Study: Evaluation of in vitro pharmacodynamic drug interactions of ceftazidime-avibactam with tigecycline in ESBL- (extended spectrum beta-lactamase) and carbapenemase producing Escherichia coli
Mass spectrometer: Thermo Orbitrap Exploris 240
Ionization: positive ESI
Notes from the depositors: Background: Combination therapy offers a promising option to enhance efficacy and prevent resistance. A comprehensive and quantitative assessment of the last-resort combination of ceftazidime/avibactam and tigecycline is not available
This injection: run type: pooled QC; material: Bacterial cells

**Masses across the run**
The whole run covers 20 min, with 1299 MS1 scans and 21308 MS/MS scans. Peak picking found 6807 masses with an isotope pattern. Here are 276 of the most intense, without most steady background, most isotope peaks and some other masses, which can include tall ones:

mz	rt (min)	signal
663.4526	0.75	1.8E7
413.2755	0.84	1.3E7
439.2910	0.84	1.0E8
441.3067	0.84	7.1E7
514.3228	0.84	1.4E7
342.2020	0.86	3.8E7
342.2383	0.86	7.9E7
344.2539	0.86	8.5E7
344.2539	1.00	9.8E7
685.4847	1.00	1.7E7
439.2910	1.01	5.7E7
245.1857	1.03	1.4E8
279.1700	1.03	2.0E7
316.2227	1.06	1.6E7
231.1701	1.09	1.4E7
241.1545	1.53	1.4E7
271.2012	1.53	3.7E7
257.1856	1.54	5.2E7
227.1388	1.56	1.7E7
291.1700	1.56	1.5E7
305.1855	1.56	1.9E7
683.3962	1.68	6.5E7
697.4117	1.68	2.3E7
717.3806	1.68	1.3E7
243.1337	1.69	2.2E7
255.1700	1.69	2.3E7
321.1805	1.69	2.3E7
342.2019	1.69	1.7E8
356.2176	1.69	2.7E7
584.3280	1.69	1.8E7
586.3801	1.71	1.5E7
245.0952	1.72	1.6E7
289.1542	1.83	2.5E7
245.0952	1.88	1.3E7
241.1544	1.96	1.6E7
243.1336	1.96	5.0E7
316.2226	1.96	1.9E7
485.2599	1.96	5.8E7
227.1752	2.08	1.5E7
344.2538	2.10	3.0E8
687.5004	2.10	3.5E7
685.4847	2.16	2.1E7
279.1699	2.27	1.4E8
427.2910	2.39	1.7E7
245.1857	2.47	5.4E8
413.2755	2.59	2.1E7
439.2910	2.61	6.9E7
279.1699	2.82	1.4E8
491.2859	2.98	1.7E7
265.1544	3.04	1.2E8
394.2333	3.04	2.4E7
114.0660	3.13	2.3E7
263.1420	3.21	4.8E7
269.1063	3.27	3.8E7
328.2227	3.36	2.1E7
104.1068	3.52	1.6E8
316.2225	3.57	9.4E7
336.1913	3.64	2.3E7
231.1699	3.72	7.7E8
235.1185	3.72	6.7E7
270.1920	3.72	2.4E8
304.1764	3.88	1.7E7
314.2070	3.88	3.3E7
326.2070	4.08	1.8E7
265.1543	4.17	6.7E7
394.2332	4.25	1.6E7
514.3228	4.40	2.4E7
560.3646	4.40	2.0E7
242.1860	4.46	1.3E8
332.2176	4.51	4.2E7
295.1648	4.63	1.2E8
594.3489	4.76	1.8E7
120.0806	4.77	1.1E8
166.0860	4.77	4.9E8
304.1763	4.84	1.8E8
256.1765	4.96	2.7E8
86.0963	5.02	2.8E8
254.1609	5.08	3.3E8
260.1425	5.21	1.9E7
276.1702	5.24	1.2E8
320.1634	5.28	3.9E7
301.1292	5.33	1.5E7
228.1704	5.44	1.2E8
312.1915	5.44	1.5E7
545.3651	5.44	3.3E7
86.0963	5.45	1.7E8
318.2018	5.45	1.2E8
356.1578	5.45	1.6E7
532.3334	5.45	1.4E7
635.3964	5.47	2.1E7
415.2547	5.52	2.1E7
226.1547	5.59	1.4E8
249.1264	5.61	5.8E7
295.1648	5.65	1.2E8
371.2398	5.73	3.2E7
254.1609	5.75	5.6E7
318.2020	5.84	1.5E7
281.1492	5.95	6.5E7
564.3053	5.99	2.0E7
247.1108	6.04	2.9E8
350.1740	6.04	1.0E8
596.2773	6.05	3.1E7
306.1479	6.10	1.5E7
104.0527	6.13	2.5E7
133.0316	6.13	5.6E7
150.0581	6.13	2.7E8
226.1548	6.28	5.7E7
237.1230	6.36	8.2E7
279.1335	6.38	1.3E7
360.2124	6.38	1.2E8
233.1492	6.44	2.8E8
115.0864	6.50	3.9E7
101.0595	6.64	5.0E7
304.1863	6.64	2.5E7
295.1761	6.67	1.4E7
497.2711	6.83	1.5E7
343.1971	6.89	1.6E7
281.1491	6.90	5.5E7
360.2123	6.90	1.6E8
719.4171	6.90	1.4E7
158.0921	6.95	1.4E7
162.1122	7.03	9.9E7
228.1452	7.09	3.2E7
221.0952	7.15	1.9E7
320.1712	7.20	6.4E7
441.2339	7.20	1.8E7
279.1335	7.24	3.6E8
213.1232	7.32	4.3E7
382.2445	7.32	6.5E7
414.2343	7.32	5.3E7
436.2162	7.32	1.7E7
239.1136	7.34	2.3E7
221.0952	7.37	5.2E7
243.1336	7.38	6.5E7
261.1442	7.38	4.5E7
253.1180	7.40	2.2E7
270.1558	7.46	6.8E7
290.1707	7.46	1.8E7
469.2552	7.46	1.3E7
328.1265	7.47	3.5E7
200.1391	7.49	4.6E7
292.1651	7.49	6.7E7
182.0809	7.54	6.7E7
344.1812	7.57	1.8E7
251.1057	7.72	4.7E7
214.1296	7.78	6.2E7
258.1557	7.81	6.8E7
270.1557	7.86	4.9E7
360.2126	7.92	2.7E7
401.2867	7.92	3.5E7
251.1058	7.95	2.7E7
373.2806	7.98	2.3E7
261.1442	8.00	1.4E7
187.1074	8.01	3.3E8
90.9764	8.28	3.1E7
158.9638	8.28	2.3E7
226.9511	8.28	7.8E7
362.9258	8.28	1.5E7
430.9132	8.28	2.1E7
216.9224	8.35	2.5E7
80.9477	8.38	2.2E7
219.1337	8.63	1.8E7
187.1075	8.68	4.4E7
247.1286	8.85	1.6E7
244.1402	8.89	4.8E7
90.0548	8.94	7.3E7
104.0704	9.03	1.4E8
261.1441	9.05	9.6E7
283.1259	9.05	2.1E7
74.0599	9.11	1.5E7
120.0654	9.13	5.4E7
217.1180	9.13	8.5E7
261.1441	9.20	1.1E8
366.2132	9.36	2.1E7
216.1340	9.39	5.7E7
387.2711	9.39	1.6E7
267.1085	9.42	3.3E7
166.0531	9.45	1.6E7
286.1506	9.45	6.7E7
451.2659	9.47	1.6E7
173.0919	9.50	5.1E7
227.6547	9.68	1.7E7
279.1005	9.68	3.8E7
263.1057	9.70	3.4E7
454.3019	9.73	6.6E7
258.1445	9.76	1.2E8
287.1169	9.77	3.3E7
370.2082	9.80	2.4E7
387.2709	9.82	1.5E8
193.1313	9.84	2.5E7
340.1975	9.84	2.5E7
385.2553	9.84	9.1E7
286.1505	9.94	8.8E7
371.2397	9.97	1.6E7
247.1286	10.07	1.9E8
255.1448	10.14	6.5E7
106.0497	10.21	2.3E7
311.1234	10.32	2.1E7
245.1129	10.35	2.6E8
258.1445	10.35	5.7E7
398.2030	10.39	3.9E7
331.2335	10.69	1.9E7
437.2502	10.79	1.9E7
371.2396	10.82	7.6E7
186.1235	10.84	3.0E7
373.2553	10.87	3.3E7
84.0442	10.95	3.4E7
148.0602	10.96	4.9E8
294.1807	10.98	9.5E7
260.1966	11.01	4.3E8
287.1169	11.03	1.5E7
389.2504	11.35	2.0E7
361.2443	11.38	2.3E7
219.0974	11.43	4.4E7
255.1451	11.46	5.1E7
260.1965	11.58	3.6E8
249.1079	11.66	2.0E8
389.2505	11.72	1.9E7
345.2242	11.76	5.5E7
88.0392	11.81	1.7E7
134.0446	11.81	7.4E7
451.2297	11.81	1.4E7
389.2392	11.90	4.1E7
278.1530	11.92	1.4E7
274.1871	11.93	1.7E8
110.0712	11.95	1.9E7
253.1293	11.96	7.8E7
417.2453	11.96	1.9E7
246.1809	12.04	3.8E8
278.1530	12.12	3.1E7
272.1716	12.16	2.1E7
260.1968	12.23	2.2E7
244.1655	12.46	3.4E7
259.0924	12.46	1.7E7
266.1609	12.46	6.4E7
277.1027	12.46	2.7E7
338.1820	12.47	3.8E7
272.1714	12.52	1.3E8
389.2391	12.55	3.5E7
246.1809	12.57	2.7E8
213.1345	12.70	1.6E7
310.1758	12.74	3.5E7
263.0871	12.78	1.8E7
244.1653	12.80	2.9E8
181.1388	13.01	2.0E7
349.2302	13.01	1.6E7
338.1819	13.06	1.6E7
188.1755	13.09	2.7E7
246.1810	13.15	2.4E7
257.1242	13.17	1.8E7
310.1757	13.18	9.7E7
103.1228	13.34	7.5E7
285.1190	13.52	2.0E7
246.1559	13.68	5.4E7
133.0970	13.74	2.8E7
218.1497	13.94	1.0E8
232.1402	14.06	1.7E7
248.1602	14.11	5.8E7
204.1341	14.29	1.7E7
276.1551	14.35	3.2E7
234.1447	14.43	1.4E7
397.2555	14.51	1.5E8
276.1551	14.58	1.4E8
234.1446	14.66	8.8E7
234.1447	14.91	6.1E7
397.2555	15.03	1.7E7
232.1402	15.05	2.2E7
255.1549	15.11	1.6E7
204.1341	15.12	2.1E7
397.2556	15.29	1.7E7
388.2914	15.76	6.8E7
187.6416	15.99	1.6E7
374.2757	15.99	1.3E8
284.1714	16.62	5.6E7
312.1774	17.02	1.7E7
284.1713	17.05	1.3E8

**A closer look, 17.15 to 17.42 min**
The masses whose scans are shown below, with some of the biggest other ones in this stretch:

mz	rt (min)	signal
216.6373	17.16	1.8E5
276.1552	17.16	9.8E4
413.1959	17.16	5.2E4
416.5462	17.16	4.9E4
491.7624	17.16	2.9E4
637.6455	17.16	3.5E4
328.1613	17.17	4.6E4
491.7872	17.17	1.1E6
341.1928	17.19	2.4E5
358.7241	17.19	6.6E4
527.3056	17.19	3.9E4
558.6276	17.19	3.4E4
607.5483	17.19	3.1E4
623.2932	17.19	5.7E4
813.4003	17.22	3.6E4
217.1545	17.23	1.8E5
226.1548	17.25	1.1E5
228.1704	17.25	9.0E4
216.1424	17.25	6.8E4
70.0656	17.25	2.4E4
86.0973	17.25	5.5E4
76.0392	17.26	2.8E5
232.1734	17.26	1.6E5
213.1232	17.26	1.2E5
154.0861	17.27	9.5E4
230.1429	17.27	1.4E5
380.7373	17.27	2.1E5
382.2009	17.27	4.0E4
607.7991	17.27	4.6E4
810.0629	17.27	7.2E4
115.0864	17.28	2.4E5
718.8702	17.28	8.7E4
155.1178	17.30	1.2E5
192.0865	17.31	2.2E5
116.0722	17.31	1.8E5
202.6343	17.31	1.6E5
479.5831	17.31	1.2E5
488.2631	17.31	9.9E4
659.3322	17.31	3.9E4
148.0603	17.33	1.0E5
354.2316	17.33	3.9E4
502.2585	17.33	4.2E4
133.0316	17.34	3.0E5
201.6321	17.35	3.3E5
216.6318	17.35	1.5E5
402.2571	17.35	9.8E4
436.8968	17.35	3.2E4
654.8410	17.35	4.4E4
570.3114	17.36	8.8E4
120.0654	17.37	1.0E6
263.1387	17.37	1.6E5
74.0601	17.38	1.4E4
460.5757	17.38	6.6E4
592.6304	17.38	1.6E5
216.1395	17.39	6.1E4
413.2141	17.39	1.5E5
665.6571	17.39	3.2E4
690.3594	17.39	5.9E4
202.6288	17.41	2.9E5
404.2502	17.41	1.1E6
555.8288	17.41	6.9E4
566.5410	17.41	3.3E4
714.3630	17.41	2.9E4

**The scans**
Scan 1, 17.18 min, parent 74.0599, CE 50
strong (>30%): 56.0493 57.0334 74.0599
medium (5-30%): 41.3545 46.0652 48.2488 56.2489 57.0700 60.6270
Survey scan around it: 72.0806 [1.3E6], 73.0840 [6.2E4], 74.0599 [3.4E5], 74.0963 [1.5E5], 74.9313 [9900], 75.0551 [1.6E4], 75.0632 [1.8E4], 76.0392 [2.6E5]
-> Ion C3H8NO+, likely [M+H]+ of C3H7NO; structure open. (p = 0.89).
Annotated peaks: 74.0599 precursor; 57.0334 C3H5O+ (loss of NH3); 56.0493 C3H6N+ (loss of H2O); 46.0652 C2H8N+ (loss of CO)
Structure candidates for C3H7NO [M+H]+, most likely first: Aminoacetone, CC(=O)CN (0.39); Propanamide, CCC(N)=O (0.09); 2-aminoprop-2-en-1-ol, C=C(N)CO (0.03); none of these (0.49)

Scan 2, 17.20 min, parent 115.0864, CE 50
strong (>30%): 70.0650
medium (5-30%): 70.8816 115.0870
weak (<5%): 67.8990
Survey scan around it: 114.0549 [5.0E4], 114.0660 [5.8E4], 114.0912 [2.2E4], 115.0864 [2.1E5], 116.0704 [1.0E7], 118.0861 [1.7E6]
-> Ion C5H11N2O+, likely [M+H]+ of C5H10N2O; structure open. (p = 0.83).
Annotated peaks: 115.0870 precursor; 70.0650 C4H8N+ (loss of CH3NO)

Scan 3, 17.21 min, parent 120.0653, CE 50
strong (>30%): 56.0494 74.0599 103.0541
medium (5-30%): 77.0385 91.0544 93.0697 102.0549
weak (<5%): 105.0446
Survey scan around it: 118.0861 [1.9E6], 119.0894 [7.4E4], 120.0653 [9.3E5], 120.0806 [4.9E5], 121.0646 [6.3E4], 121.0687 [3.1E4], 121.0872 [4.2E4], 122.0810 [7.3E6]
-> The ion is C4H10NO3+.

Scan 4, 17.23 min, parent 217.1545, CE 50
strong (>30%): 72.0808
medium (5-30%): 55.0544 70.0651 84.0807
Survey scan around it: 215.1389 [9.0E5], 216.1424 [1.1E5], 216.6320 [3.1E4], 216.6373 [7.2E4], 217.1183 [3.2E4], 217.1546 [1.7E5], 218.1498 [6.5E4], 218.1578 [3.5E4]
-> Ion C10H21N2O3+, likely [M+H]+ of C10H20N2O3; structure open. (p = 0.87).
Annotated peaks: 84.0807 C5H10N+; 72.0808 C4H10N+; 70.0651 C4H8N+; 55.0544 C4H7+
Structure candidates for C10H20N2O3 [M+H]+, most likely first: Valylvaline, CC(C)C(N)C(=O)NC(C(=O)O)C(C)C (0.13); none of these (0.87)

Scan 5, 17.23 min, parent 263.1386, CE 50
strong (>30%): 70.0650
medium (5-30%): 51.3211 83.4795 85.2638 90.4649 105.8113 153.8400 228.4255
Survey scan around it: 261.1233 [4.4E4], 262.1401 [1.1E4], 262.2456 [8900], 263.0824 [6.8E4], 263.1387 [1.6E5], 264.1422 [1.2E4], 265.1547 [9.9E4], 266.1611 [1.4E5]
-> Ion C14H19N2O3+, likely [M+H]+ of C14H18N2O3; structure open. This scan alone may not settle the call. (p = 0.91).
Annotated peaks: 70.0650 C4H8N+
Structure candidates for C14H18N2O3 [M+H]+, most likely first: Prolylyphenylalanine, O=C(O)C(Cc1ccccc1)NC(=O)C1CCCN1 (0.29); none of these (0.71)

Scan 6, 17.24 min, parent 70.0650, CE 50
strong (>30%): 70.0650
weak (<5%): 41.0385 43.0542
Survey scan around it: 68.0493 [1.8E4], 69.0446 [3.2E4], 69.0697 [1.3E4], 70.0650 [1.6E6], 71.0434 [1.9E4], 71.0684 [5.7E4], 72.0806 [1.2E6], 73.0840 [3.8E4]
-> The ion is C4H8N+. Possibly formed in the source. (p = 0.98).
Annotated peaks: 70.0650 precursor; 43.0542 C3H7+ (loss of HCN); 41.0385 C3H5+ (loss of CH3N)

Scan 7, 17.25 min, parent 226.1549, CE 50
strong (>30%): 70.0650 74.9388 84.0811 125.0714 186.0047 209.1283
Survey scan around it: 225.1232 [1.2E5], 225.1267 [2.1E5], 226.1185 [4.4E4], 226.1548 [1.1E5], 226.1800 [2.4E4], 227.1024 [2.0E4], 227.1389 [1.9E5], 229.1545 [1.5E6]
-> Ion C11H20N3O2+, likely [M+H]+ of C11H19N3O2; structure open. (p = 0.79) The spectrum may be mixed.
Annotated peaks: 209.1283 C11H17N2O2+ (loss of NH3); 125.0714 C6H9N2O+; 84.0811 C5H10N+; 70.0650 C4H8N+

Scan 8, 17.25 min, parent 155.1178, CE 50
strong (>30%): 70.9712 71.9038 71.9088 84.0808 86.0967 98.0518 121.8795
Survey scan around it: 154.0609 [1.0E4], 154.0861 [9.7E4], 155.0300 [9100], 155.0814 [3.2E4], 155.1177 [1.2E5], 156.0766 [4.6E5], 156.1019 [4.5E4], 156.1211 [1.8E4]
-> Ion formula probably C8H15N2O+. Much of the strong signal is not assigned to this ion.

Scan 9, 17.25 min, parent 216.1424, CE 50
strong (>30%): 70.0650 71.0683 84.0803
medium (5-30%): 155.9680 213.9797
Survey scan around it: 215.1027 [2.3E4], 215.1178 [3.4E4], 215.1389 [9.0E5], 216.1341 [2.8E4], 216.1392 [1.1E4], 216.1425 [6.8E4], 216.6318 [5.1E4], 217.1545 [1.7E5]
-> Ion C10H19N2O3+, likely [M+H]+ of C10H18N2O3; structure open. (p = 0.91) Likely class: Carboxylic acids and derivatives. The selected precursor is its M+1 isotope peak. The spectrum may be mixed.

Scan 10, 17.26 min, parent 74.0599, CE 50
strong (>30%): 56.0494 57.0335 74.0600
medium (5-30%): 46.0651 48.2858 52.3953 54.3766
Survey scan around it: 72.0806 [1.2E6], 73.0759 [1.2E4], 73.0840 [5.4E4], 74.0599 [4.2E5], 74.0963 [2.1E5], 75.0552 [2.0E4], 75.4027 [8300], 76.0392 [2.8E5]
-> Ion C3H8NO+, likely [M+H]+ of C3H7NO; structure open. (p = 0.89).
Annotated peaks: 74.0600 precursor; 57.0335 C3H5O+ (loss of NH3); 56.0494 C3H6N+ (loss of H2O); 46.0651 C2H8N+ (loss of CO)
Structure candidates for C3H7NO [M+H]+, most likely first: Aminoacetone, CC(=O)CN (0.39); Propanamide, CCC(N)=O (0.09); 2-aminoprop-2-en-1-ol, C=C(N)CO (0.03); none of these (0.49)

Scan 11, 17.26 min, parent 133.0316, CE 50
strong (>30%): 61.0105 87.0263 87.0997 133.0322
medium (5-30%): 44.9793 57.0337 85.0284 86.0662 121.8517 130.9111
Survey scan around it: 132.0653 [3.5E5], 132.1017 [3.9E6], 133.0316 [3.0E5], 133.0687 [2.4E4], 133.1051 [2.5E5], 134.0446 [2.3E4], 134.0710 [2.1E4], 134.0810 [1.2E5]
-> Ion C5H9O2S+, likely [M+H]+ of C5H8O2S; structure open. (p = 0.71) The spectrum may be mixed.
Annotated peaks: 133.0322 precursor; 87.0263 C4H7S+ (loss of CH2O2); 85.0284 C4H5O2+ (loss of CH4S); 61.0105 C2H5S+ (loss of C3H4O2); 57.0337 C3H5O+ (loss of C2H4OS); 44.9793 CHS+ (loss of C4H8O2)
Structure candidates for C5H8O2S [M+H]+, most likely first: 3-methylsulfanyloxolan-2-one, CSC1CCOC1=O (0.18); none of these (0.82)

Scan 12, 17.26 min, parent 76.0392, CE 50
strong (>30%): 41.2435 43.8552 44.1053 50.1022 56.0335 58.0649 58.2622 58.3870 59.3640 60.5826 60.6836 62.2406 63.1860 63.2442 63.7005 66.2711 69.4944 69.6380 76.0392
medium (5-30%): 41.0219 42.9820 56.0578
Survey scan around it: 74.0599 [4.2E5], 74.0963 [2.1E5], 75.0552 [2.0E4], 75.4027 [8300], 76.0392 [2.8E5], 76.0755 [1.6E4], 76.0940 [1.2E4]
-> Ion formula probably C2H6NO2+. This scan alone may not settle the call. Much of the strong signal is not assigned to this ion.

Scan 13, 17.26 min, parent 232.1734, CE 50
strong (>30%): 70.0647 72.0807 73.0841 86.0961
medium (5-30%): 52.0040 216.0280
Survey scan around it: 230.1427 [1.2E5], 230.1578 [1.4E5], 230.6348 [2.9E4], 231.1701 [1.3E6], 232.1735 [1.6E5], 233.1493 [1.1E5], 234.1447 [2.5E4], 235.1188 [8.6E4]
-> Tentatively ValylIsoleucine, CCC(C)C(NC(=O)C(N)C(C)C)C(=O)O or a related isomer (C11H22N2O3, [M+H]+). (p = 0.51) Likely class: Carboxylic acids and derivatives. The selected precursor is its M+1 isotope peak.

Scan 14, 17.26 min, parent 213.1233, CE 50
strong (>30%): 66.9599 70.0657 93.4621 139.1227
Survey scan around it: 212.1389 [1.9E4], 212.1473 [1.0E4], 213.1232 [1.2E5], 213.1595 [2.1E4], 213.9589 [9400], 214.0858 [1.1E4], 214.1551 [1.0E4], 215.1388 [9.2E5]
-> The ion is C10H17N2O3+. This scan alone may not settle the call. (p = 0.94).
Annotated peaks: 139.1227 C8H15N2+ (loss of C2H2O3); 70.0657 C4H8N+

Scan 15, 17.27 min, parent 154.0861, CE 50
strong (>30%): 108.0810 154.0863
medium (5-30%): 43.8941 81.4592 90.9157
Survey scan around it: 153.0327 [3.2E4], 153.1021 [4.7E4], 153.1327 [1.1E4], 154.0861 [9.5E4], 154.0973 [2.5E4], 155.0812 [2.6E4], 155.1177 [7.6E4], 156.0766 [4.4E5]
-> The ion is C8H12NO2+. This scan alone may not settle the call.

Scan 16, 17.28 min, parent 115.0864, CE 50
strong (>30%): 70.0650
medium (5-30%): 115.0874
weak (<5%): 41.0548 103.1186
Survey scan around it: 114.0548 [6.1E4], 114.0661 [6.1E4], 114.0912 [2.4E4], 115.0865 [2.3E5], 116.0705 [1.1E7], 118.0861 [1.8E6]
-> Ion C5H11N2O+, likely [M+H]+ of C5H10N2O; structure open. (p = 0.83). Likely class: Carboxylic acids and derivatives.
Annotated peaks: 115.0874 precursor; 70.0650 C4H8N+ (loss of CH3NO)
Structure candidates for C5H10N2O [M+H]+, most likely first: prolinamide, NC(=O)C1CCCN1 (0.32); none of these (0.68)

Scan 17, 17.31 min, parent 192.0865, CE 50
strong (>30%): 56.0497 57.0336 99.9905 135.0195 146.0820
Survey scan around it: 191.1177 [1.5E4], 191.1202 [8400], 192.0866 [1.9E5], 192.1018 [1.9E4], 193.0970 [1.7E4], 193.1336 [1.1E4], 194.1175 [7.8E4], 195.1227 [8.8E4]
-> The ion is C7H14NO5+. This scan alone may not settle the call.

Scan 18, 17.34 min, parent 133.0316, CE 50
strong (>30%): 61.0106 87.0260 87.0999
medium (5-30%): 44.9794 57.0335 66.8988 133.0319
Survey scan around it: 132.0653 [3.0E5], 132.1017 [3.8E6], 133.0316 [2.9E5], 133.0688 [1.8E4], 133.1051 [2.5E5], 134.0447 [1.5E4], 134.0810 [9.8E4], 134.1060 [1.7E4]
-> Ion C5H9O2S+, likely [M+H]+ of C5H8O2S; structure open. (p = 0.71) The spectrum may be mixed.
Annotated peaks: 133.0319 precursor; 87.0260 C4H7S+ (loss of CH2O2); 61.0106 C2H5S+ (loss of C3H4O2); 57.0335 C3H5O+ (loss of C2H4OS); 44.9794 CHS+ (loss of C4H8O2)
Structure candidates for C5H8O2S [M+H]+, most likely first: 3-methylsulfanyloxolan-2-one, CSC1CCOC1=O (0.19); none of these (0.81)

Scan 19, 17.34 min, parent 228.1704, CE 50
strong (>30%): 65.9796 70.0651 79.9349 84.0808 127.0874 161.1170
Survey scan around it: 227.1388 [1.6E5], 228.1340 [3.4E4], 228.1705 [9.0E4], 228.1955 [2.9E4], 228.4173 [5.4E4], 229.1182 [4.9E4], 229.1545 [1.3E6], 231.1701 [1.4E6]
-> Ion C11H22N3O2+, likely [M+H]+ of C11H21N3O2; structure open. This scan alone may not settle the call. (p = 0.78) The spectrum may be mixed.
Annotated peaks: 127.0874 C6H11N2O+; 84.0808 C5H10N+; 70.0651 C4H8N+
Structure candidates for C11H18N2O2 [M+NH4]+, most likely first: Cyclo(proline-leucine), CC(C)CC1NC(=O)C2CCCN2C1=O (0.13); none of these (0.87)

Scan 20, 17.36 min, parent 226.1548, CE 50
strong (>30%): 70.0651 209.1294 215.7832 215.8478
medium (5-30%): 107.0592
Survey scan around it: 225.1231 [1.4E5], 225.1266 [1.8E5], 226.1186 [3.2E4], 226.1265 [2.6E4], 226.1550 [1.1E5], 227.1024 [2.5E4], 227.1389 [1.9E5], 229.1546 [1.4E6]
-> The ion is C11H20N3O2+. This scan alone may not settle the call. The spectrum may be mixed.

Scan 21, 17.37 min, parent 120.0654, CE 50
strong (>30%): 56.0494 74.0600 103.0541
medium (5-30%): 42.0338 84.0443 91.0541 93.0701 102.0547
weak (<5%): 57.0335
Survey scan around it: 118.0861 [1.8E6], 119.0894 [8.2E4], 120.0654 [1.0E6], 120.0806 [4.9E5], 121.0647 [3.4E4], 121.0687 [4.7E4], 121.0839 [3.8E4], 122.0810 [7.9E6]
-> The ion is C4H10NO3+.

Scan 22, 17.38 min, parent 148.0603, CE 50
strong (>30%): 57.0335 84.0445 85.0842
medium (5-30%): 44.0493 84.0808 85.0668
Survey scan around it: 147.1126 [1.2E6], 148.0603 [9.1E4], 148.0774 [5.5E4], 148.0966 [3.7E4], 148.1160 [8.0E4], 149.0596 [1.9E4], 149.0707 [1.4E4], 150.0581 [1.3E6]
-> The ion is C5H10NO4+. (p = 1.00) The spectrum may be mixed.
Annotated peaks: 84.0445 C4H6NO+ (loss of CH2O2 + H2O); 57.0335 C3H5O+ (loss of C2H5NO3); 44.0493 C2H6N+

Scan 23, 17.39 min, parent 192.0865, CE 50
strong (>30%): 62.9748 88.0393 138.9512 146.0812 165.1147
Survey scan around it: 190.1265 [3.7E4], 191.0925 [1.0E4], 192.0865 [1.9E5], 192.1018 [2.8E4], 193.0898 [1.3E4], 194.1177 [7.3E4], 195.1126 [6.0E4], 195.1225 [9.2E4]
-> Ion C7H14NO5+, likely [M+H]+ of C7H13NO5; structure open. (p = 0.73).
Annotated peaks: 146.0812 C6H12NO3+ (loss of CH2O2); 88.0393 C3H6NO2+
Structure candidates for C7H13NO5 [M+H]+, most likely first: CC(C)(O)C(=O)NC(CO)C(=O)O (0.10); none of these (0.90)

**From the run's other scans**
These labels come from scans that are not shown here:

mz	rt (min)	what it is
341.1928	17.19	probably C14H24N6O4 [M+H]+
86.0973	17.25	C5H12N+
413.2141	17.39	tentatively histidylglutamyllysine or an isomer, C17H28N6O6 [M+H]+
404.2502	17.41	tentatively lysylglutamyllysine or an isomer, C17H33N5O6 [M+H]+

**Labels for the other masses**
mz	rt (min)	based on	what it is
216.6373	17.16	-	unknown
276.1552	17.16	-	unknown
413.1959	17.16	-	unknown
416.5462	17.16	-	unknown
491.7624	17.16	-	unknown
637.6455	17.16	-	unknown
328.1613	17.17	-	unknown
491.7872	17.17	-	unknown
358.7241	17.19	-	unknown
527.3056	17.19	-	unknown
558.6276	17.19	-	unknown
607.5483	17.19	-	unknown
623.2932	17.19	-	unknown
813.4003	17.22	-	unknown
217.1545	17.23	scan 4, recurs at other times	probably C10H20N2O3 [M+H]+ (perhaps background, or a peak's tail)
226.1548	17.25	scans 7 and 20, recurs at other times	probably C11H19N3O2 [M+H]+ (the spectrum may be mixed) (perhaps background, or a peak's tail)
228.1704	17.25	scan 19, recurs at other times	probably C11H21N3O2 [M+H]+ (the spectrum may be mixed) (perhaps background, or a peak's tail)
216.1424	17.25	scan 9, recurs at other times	perhaps an isotope peak of C10H19N2O3+ (perhaps background, or a peak's tail)
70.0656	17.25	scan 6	C4H8N+
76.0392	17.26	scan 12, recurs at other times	tentatively C2H6NO2+ (the spectrum may be mixed) (perhaps background, or a peak's tail)
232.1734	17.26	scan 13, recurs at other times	perhaps an isotope peak of C11H23N2O3+ (perhaps background, or a peak's tail)
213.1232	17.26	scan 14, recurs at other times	probably C10H17N2O3+ (perhaps background, or a peak's tail)
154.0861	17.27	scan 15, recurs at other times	probably C8H12NO2+ (perhaps background, or a peak's tail)
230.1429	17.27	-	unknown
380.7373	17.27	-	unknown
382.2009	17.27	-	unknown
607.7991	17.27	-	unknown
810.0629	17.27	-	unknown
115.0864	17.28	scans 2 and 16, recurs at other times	probably C5H10N2O [M+H]+ (perhaps background, or a peak's tail)
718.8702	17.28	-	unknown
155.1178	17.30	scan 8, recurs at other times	tentatively C8H15N2O+ (the spectrum may be mixed) (perhaps background, or a peak's tail)
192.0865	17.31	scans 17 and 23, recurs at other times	probably C7H13NO5 [M+H]+ (perhaps background, or a peak's tail)
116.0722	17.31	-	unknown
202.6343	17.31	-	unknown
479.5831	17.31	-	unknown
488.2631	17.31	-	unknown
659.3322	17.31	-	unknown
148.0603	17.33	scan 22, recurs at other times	C5H10NO4+ (the spectrum may be mixed) (perhaps background, or a peak's tail)
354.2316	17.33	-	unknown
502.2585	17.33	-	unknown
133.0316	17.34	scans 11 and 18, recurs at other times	probably C5H8O2S [M+H]+ (the spectrum may be mixed) (perhaps background, or a peak's tail)
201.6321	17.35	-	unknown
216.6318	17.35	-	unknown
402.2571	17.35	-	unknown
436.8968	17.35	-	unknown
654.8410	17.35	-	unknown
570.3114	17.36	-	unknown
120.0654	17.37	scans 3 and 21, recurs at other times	probably C4H10NO3+ (perhaps background, or a peak's tail)
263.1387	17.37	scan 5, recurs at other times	probably C14H18N2O3 [M+H]+ (perhaps background, or a peak's tail)
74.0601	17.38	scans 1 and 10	probably C3H7NO [M+H]+
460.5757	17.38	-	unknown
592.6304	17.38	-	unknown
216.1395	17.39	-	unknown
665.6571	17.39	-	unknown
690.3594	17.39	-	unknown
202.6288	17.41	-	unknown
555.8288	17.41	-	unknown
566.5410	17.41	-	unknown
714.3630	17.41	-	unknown